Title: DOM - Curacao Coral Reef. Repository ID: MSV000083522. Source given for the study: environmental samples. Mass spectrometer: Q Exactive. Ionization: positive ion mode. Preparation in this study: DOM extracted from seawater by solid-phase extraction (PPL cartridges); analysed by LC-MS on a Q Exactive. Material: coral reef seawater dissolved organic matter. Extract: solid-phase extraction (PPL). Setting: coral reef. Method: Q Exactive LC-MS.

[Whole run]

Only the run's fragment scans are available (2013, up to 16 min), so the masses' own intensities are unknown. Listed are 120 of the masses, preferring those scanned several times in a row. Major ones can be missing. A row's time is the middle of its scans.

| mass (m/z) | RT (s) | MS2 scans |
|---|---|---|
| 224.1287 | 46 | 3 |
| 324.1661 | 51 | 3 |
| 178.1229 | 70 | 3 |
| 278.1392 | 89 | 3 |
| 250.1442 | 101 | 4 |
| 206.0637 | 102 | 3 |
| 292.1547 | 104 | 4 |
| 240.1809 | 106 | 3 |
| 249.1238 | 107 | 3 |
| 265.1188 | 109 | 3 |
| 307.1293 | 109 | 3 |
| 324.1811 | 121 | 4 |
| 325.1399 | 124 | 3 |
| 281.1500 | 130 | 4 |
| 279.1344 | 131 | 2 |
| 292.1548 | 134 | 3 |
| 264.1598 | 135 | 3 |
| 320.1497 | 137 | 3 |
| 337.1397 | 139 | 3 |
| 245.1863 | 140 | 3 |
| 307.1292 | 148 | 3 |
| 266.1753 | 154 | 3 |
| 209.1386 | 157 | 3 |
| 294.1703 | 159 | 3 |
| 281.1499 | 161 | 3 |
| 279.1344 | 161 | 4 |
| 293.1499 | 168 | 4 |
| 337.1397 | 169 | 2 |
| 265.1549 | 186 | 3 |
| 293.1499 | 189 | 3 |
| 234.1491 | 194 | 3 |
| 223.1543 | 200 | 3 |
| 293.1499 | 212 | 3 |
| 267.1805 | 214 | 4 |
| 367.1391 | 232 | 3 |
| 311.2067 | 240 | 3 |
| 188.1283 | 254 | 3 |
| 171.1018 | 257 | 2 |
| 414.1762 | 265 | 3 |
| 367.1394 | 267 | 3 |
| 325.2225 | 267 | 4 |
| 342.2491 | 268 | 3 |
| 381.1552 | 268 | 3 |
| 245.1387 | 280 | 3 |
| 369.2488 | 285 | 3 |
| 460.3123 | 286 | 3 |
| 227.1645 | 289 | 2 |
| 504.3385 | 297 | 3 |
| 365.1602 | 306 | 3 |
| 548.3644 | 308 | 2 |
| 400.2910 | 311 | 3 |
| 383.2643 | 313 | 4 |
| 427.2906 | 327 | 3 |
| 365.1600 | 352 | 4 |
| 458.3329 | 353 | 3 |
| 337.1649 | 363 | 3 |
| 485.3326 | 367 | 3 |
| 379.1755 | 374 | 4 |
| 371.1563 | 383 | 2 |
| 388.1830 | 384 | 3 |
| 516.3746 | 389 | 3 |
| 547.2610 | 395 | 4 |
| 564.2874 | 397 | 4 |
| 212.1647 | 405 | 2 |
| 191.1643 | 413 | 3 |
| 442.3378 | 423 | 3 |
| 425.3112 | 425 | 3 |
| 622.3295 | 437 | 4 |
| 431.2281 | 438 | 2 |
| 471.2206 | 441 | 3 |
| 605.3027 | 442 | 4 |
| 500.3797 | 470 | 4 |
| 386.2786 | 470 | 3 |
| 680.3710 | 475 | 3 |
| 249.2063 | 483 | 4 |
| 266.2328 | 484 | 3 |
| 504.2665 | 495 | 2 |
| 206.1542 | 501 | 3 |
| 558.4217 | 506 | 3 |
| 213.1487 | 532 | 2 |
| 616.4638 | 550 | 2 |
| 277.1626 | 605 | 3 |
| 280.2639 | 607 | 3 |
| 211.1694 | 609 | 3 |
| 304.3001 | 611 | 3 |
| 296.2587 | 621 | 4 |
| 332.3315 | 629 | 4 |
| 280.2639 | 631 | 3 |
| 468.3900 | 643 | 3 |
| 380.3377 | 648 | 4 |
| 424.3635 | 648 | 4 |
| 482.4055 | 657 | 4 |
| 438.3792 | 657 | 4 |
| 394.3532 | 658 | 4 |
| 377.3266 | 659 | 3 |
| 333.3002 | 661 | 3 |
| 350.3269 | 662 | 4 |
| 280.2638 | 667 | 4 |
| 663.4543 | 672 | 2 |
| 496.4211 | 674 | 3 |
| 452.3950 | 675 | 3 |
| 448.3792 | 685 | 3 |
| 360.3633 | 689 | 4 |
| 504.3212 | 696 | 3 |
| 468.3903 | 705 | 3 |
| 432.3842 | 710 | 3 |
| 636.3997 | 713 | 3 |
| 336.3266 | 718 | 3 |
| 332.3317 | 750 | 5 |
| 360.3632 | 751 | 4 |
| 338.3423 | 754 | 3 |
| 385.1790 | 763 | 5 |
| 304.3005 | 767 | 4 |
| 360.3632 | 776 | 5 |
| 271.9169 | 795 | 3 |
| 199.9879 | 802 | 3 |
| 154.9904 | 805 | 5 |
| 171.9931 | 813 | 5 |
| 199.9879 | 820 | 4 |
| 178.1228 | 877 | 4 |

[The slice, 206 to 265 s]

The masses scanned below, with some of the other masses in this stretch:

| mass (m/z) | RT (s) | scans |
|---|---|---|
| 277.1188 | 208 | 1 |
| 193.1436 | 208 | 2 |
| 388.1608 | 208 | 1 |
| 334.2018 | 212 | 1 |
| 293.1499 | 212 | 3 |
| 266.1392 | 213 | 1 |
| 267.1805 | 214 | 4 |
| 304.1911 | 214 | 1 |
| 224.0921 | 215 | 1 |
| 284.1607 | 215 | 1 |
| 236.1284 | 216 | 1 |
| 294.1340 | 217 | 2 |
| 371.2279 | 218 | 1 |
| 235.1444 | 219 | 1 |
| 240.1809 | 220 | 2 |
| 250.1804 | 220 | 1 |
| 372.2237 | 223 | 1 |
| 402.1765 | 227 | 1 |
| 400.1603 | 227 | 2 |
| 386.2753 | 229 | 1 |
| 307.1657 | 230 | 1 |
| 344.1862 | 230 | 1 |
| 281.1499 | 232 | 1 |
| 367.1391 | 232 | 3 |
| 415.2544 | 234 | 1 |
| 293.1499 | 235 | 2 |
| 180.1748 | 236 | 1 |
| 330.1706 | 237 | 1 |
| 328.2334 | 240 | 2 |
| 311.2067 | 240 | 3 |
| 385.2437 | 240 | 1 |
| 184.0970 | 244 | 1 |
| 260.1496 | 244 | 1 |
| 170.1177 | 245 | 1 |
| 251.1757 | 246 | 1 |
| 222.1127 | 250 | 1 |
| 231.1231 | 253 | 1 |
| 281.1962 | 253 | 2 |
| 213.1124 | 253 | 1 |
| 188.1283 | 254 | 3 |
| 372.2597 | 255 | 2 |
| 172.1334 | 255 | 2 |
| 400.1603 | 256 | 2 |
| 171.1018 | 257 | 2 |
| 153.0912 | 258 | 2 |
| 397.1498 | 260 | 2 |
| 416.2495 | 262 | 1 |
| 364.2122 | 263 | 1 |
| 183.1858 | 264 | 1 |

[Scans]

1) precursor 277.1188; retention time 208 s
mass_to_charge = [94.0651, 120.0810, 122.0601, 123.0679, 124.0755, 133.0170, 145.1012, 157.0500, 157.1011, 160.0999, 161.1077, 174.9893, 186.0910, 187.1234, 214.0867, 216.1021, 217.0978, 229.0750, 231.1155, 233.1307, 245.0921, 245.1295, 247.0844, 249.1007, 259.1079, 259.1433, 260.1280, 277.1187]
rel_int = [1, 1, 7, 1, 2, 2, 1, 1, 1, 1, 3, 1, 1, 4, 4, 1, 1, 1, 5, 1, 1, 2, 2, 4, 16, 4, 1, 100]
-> The ion is C14H17N2O4+. (p = 0.99).
Peaks:
  277.1187 C14H17N2O4+ precursor
  259.1079 C14H15N2O3+ (loss of H2O)
  247.0844 C13H13NO4+•
  245.0921 C13H13N2O3+ (loss of CH4O)
  217.0978 C12H13N2O2+ (loss of C2H4O2)
  216.1021 C13H14NO2+ (loss of CH3NO2)
  214.0867 C13H12NO2+ (loss of CH5NO2)
  187.1234 C12H15N2+ (loss of C2H2O4)
  186.0910 C12H12NO+ (loss of C2H5NO3)
  161.1077 C10H13N2+
  157.1011 C12H13+
  157.0500 C7H9O4+
  145.1012 C11H13+
  124.0755 C7H10NO+
  122.0601 C7H8NO+
  120.0810 C8H10N+
  94.0651 C6H8N+

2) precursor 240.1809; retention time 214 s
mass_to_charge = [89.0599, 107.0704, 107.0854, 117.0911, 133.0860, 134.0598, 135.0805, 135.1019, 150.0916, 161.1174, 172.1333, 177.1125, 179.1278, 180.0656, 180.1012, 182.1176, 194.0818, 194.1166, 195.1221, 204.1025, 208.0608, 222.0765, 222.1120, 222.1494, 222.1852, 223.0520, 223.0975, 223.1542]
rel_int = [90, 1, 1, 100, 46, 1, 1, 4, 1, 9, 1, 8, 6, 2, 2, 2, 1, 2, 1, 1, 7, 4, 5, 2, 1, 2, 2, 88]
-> [M+NH4]+ of C10H22O5; best candidate, uncertain: 3,6,9,12-Tetraoxatetradecan-1-ol, CCOCCOCCOCCOCCO. (p = 0.69). Class: Organooxygen compounds.
Candidates for C10H22O5 [M+NH4]+, with the chance of each:
  3,6,9,12-Tetraoxatetradecan-1-ol, CCOCCOCCOCCOCCO (0.69)
  something else (0.31)
Peaks:
  223.1542 C10H23O5+ (loss of NH3)
  179.1278 C8H19O4+ (loss of C2H7NO)
  177.1125 C8H17O4+
  161.1174 C8H17O3+
  117.0911 C6H13O2+
  89.0599 C4H9O2+

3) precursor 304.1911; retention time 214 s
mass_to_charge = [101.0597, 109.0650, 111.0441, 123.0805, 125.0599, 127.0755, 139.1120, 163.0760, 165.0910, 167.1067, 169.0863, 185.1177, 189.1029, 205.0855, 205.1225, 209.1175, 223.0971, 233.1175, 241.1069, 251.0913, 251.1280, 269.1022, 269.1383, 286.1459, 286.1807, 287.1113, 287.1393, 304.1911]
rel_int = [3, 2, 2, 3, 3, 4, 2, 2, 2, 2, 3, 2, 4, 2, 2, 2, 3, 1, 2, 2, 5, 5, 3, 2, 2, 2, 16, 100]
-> Likely calcium adduct ion: CaC12H30N3O3+. (p = 0.52)

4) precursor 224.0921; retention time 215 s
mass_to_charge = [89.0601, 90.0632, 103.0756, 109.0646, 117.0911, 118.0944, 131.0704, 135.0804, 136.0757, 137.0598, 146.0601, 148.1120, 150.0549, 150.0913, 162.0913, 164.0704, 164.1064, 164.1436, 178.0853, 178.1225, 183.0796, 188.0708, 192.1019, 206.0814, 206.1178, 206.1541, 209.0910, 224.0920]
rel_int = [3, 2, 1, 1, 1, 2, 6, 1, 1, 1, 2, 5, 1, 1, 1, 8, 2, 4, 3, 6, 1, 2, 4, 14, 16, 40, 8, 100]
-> The ion is C11H14NO4+. This scan alone may not settle the call.

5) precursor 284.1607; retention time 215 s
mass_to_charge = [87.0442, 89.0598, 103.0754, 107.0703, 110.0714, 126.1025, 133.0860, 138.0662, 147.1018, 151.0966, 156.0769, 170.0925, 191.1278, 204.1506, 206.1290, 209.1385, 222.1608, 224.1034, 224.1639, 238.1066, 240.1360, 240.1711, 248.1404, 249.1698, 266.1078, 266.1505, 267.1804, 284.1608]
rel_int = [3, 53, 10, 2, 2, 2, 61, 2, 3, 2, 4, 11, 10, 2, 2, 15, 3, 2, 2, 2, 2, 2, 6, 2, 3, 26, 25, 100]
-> Tentative composition C13H22N3O4+. (p = 0.75).
Peaks:
  284.1608 C13H22N3O4+ precursor
  266.1505 C13H20N3O3+ (loss of H2O)
  248.1404 C13H18N3O2+ (loss of 2 H2O)
  240.1711 C12H22N3O2+ (loss of CO2)
  224.1034 C10H14N3O3+ (loss of C3H8O)
  222.1608 C12H20N3O+ (loss of CH2O3)
  191.1278 C9H19O4+ (loss of C4H3N3)
  170.0925 C7H12N3O2+
  156.0769 C6H10N3O2+
  147.1018 C7H15O3+
  133.0860 C6H13O3+
  103.0754 C5H11O2+
  89.0598 C4H9O2+
  87.0442 C4H7O2+

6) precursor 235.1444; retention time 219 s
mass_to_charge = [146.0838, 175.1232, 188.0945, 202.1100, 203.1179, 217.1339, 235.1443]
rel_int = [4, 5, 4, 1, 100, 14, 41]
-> Likely formula C13H18N2O2 ([M+H]+, ion C13H19N2O2+). (p = 0.74).
Peaks:
  235.1443 C13H19N2O2+ precursor
  217.1339 C13H17N2O+ (loss of H2O)
  203.1179 C12H15N2O+ (loss of CH4O)
  175.1232 C11H15N2+ (loss of C2H4O2)

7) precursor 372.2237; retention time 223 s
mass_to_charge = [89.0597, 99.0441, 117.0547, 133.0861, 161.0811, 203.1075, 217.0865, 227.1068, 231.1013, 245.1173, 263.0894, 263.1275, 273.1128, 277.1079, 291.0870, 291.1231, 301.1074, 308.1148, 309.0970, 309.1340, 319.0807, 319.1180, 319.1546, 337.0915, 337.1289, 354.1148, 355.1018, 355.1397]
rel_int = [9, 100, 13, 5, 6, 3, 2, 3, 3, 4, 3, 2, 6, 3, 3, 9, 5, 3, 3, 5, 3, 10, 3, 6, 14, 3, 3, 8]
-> Likely formula C15H30O9 ([M+NH4]+, ion C15H34NO9+). (p = 0.97). Class: Carboxylic acids and derivatives.
Peaks:
  161.0811 C7H13O4+
  133.0861 C6H13O3+
  117.0547 C5H9O3+
  99.0441 C5H7O2+
  89.0597 C4H9O2+

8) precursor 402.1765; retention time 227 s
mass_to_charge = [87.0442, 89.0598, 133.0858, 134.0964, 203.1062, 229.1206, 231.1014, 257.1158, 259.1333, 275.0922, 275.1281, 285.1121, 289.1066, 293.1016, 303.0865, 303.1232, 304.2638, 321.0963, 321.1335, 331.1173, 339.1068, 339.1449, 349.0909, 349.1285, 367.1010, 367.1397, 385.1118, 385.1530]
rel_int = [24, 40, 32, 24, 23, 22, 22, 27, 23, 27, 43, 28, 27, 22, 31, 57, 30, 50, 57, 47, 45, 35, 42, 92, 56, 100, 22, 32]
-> Mass differences fit H2O + NH3 to 367.1397. Ranked ion formulas (unconfirmed): C18H28NO9+ 0.86. Top candidate: [M+NH4]+ of C18H24O9. Assuming C18H28NO9+: fragments: 367.1397 C18H23O8+, 349.1285 C18H21O7+, 339.1449 C17H23O7+, 339.1068 C16H19O8+, 331.1173 C18H19O6+, 321.1335 C17H21O6+, 321.0963 C16H17O7+, 303.1232 C17H19O5+, 303.0865 C16H15O6+, 293.1016 C15H17O6+, 289.1066 C16H17O5+, 285.1121 C17H17O4+, 275.1281 C16H19O4+, 275.0922 C15H15O5+, 259.1333 C16H19O3+, 203.1062 C13H15O2+, 133.0858 C6H13O3+, 89.0598 C4H9O2+, 87.0442 C4H7O2+. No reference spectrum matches.

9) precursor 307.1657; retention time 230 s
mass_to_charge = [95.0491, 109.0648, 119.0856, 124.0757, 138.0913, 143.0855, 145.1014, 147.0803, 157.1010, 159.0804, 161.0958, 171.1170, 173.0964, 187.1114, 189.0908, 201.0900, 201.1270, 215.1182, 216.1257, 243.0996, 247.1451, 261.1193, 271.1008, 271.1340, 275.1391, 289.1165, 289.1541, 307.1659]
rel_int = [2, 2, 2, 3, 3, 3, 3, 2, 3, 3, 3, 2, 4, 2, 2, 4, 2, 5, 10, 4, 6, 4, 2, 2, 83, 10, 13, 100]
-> The ion is C16H23N2O4+. (p = 0.91).
Peaks:
  307.1659 C16H23N2O4+ precursor
  289.1541 C16H21N2O3+ (loss of H2O)
  275.1391 C15H19N2O3+ (loss of CH4O)
  247.1451 C14H19N2O2+ (loss of C2H4O2)
  216.1257 C13H16N2O+•
  215.1182 C13H15N2O+ (loss of C3H8O3)
  173.0964 C12H13O+

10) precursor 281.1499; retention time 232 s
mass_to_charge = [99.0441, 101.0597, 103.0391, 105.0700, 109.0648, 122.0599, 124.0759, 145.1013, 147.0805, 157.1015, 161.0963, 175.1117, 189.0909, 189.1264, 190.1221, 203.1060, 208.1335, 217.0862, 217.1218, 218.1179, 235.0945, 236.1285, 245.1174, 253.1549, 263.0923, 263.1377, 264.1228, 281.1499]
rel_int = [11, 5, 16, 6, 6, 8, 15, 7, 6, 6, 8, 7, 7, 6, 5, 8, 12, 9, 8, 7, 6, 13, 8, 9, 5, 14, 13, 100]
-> Tentative composition C14H21N2O4+. (p = 0.67).
Peaks:
  281.1499 C14H21N2O4+ precursor
  264.1228 C14H18NO4+ (loss of NH3)
  253.1549 C13H21N2O3+ (loss of CO)
  236.1285 C13H18NO3+ (loss of CH3NO)
  218.1179 C13H16NO2+ (loss of CH5NO2)
  217.0862 C13H13O3+
  208.1335 C12H18NO2+ (loss of C2H3NO2)
  203.1060 C13H15O2+ (loss of CH6N2O2)
  190.1221 C12H16NO+ (loss of C2H5NO3)
  189.0909 C12H13O2+ (loss of C2H8N2O2)
  175.1117 C12H15O+
  161.0963 C11H13O+
  157.1015 C12H13+
  147.0805 C10H11O+
  145.1013 C11H13+
  124.0759 C7H10NO+
  122.0599 C7H8NO+
  109.0648 C7H9O+
  105.0700 C8H9+
  103.0391 C4H7O3+
  101.0597 C5H9O2+
  99.0441 C5H7O2+

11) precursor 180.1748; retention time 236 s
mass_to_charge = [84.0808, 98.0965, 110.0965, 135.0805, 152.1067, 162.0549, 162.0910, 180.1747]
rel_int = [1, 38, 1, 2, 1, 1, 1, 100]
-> The ion is C12H22N+. (p = 0.99).
Peaks:
  180.1747 C12H22N+ precursor
  98.0965 C6H12N+ (loss of C6H10)

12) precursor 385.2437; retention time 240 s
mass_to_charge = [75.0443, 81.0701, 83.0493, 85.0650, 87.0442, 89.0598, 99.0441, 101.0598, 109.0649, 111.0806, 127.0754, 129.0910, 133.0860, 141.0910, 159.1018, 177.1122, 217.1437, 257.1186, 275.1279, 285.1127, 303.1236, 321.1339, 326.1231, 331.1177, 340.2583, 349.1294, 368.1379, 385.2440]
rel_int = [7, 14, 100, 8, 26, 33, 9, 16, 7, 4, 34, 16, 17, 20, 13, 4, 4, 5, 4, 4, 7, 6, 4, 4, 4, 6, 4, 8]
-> Likely formula C17H36O9 ([M+H]+, ion C17H37O9+). (p = 0.93).
Peaks:
  385.2440 C17H37O9+ precursor
  177.1122 C8H17O4+
  159.1018 C8H15O3+
  141.0910 C8H13O2+
  133.0860 C6H13O3+
  129.0910 C7H13O2+
  127.0754 C7H11O2+
  111.0806 C7H11O+
  109.0649 C7H9O+
  101.0598 C5H9O2+
  99.0441 C5H7O2+
  89.0598 C4H9O2+
  87.0442 C4H7O2+
  85.0650 C5H9O+
  83.0493 C5H7O+
  81.0701 C6H9+
  75.0443 C3H7O2+

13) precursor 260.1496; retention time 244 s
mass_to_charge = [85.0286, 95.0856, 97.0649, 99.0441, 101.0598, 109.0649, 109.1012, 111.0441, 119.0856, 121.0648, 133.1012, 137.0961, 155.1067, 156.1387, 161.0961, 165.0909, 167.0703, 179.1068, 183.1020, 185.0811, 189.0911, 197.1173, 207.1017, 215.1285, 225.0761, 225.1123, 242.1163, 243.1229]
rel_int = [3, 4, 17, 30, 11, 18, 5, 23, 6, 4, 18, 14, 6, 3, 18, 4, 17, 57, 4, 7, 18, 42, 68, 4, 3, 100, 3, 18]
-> The ion is C12H22NO5+. (p = 1.00).
Peaks:
  243.1229 C12H19O5+ (loss of NH3)
  225.1123 C12H17O4+ (loss of H2O + NH3)
  215.1285 C11H19O4+ (loss of CH3NO)
  207.1017 C12H15O3+ (loss of 2 H2O + NH3)
  197.1173 C11H17O3+ (loss of CH5NO2)
  189.0911 C12H13O2+
  185.0811 C9H13O4+ (loss of C3H9NO)
  179.1068 C11H15O2+
  167.0703 C9H11O3+
  165.0909 C10H13O2+
  161.0961 C11H13O+
  155.1067 C9H15O2+
  137.0961 C9H13O+
  133.1012 C10H13+
  121.0648 C8H9O+
  119.0856 C9H11+
  111.0441 C6H7O2+
  109.1012 C8H13+
  109.0649 C7H9O+
  101.0598 C5H9O2+
  99.0441 C5H7O2+
  97.0649 C6H9O+
  95.0856 C7H11+

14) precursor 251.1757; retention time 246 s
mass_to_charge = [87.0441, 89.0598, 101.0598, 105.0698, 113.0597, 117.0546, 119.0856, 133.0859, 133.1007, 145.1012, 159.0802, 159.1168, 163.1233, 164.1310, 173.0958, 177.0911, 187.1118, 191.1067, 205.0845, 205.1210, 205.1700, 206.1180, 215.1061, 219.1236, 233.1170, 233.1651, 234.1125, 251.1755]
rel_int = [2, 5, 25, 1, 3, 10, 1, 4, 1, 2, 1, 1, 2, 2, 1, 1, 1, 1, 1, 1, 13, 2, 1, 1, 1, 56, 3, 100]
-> Likely formula C14H22N2O2 ([M+H]+, ion C14H23N2O2+). (p = 0.96).
Peaks:
  251.1755 C14H23N2O2+ precursor
  233.1651 C14H21N2O+ (loss of H2O)
  205.1700 C13H21N2+ (loss of CH2O2)
  113.0597 C6H9O2+
  101.0598 C5H9O2+

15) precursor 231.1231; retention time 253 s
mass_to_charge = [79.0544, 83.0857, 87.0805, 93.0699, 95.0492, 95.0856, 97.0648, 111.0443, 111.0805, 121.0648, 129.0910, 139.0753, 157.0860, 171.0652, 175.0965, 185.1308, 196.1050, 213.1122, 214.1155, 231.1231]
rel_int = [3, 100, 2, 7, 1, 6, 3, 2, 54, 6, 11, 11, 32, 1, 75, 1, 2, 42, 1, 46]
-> The ion is C11H19O5+. (p = 0.99).
Candidates for C11H18O5 [M+H]+, with the chance of each:
  8-(oxiran-2-ylmethoxy)-8-oxooctanoic acid, O=C(O)CCCCCCC(=O)OCC1CO1 (0.24)
  O=C1CCCCCCC(=O)OC(CO)CO1 (in silico) (0.03)
  something else (0.73)
Peaks:
  231.1231 C11H19O5+ precursor
  213.1122 C11H17O4+ (loss of H2O)
  175.0965 C8H15O4+ (loss of C3H4O)
  157.0860 C8H13O3+ (loss of C3H6O2)
  139.0753 C8H11O2+ (loss of C3H8O3)
  129.0910 C7H13O2+
  121.0648 C8H9O+
  111.0805 C7H11O+
  95.0856 C7H11+
  93.0699 C7H9+
  83.0857 C6H11+

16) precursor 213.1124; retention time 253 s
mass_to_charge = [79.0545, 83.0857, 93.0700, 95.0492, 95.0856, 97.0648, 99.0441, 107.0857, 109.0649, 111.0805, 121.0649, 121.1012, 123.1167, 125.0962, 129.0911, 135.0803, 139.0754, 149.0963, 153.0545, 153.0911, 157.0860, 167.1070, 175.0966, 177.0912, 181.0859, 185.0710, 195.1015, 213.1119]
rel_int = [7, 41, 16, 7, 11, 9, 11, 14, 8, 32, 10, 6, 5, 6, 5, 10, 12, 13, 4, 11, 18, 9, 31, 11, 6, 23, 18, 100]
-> The ion is C11H17O4+. (p = 0.99).
Peaks:
  213.1119 C11H17O4+ precursor
  195.1015 C11H15O3+ (loss of H2O)
  181.0859 C10H13O3+ (loss of CH4O)
  177.0912 C11H13O2+ (loss of 2 H2O)
  175.0966 C8H15O4+ (loss of C3H2)
  167.1070 C10H15O2+ (loss of CH2O2)
  157.0860 C8H13O3+ (loss of C3H4O)
  153.0911 C9H13O2+ (loss of C2H4O2)
  153.0545 C8H9O3+ (loss of C3H8O)
  149.0963 C10H13O+ (loss of CH2O2 + H2O)
  139.0754 C8H11O2+ (loss of C3H6O2)
  135.0803 C9H11O+ (loss of C2H6O3)
  129.0911 C7H13O2+ (loss of C4H4O2)
  125.0962 C8H13O+ (loss of C3H4O3)
  123.1167 C9H15+ (loss of C2H2O4)
  121.1012 C9H13+ (loss of C2H4O4)
  121.0649 C8H9O+ (loss of C3H8O3)
  111.0805 C7H11O+
  109.0649 C7H9O+
  107.0857 C8H11+
  99.0441 C5H7O2+
  97.0648 C6H9O+
  95.0856 C7H11+
  95.0492 C6H7O+
  93.0700 C7H9+
  83.0857 C6H11+
  79.0545 C6H7+

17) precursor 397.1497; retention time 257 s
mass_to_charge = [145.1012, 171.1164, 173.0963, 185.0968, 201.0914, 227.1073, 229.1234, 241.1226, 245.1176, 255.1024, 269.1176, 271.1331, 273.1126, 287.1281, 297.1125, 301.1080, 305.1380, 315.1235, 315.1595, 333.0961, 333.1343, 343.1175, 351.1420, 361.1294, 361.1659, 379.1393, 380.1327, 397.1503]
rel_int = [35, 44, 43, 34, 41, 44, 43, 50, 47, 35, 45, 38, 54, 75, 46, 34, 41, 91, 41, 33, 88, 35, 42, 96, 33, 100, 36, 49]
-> The ion is C19H25O9+. (p = 1.00).
Peaks:
  397.1503 C19H25O9+ precursor
  379.1393 C19H23O8+ (loss of H2O)
  361.1294 C19H21O7+ (loss of 2 H2O)
  343.1175 C19H19O6+ (loss of 3 H2O)
  333.1343 C18H21O6+ (loss of CH2O2 + H2O)
  333.0961 C17H17O7+
  315.1235 C18H19O5+
  305.1380 C17H21O5+ (loss of C2H4O4)
  301.1080 C17H17O5+
  297.1125 C18H17O4+
  287.1281 C17H19O4+
  273.1126 C16H17O4+
  271.1331 C17H19O3+
  269.1176 C17H17O3+
  255.1024 C16H15O3+
  245.1176 C15H17O3+
  241.1226 C16H17O2+
  229.1234 C15H17O2+
  227.1073 C15H15O2+
  201.0914 C13H13O2+
  185.0968 C13H13O+
  173.0963 C12H13O+
  171.1164 C13H15+
  145.1012 C11H13+

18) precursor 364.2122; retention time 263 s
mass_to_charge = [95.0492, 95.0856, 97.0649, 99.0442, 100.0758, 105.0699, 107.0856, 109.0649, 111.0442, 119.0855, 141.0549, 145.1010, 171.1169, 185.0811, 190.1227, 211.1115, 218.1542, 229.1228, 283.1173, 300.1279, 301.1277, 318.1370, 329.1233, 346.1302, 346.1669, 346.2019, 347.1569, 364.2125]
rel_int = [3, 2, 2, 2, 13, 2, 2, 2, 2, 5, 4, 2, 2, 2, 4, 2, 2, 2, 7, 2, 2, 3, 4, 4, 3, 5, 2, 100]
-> The ion is C20H30NO5+. (p = 0.98).
Peaks:
  364.2125 C20H30NO5+ precursor
  346.2019 C20H28NO4+ (loss of H2O)
  229.1228 C15H17O2+
  218.1542 C14H20NO+
  190.1227 C12H16NO+
  185.0811 C9H13O4+
  171.1169 C13H15+
  145.1010 C11H13+
  141.0549 C7H9O3+
  119.0855 C9H11+
  111.0442 C6H7O2+
  109.0649 C7H9O+
  107.0856 C8H11+
  105.0699 C8H9+
  100.0758 C5H10NO+
  99.0442 C5H7O2+
  97.0649 C6H9O+
  95.0856 C7H11+
  95.0492 C6H7O+

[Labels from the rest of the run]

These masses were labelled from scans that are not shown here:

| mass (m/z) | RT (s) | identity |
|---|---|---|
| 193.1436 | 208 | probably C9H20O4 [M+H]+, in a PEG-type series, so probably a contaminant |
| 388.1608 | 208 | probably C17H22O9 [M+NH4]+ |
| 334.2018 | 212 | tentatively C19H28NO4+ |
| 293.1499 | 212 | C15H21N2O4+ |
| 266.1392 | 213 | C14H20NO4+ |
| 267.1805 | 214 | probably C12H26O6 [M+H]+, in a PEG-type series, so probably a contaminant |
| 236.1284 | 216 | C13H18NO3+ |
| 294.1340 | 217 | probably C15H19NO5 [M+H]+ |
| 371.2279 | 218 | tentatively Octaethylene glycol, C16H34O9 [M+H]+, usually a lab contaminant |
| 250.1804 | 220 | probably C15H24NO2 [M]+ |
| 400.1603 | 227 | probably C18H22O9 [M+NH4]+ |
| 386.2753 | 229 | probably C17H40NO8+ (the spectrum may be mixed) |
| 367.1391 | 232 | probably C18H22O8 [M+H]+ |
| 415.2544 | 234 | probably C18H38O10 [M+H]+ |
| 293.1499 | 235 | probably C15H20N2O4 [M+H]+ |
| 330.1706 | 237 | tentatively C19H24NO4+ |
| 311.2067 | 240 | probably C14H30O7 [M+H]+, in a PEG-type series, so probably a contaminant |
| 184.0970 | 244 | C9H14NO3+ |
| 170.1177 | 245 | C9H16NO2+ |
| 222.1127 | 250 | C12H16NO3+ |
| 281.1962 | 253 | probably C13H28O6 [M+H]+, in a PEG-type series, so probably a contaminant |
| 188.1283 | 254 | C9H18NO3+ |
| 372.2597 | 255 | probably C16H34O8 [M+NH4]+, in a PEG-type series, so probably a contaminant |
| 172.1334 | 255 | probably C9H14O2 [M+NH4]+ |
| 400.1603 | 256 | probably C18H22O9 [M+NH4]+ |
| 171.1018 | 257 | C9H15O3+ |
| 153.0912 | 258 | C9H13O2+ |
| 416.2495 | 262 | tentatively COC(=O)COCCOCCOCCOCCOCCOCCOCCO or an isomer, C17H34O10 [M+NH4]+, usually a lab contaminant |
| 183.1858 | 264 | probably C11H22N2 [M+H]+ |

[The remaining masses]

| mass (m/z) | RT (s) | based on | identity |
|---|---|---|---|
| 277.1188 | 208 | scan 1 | C14H17N2O4+ |
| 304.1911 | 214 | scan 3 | probably a calcium adduct ion |
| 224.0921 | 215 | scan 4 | probably C11H14NO4+ |
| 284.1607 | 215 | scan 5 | tentatively C13H22N3O4+ |
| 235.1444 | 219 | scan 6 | probably C13H18N2O2 [M+H]+ |
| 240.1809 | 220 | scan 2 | tentatively 3,6,9,12-Tetraoxatetradecan-1-ol, C10H22O5 [M+NH4]+, usually a lab contaminant |
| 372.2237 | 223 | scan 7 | probably C15H30O9 [M+NH4]+ |
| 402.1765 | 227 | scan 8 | no label |
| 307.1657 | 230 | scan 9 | C16H23N2O4+ |
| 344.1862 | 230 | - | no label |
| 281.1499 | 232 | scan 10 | tentatively C14H21N2O4+ |
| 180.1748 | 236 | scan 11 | C12H22N+ |
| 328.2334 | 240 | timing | probably [M+NH4]+ of the molecule that gives 311.2067 (C14H30O7), in a PEG-type series, so probably a contaminant |
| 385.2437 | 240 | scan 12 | probably C17H36O9 [M+H]+, in a PEG-type series, so probably a contaminant |
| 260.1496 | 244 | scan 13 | C12H22NO5+ |
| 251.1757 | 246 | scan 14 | probably C14H22N2O2 [M+H]+ |
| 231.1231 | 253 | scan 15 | C11H19O5+ |
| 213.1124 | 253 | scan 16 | C11H17O4+ |
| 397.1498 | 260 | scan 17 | C19H25O9+ |
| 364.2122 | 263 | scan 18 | C20H30NO5+ |

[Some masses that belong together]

- At 240 s, 2 masses probably come from one molecule, C14H30O7, in a PEG-type series, so probably a contaminant: 311.2067 [M+H]+ and 328.2334 [M+NH4]+.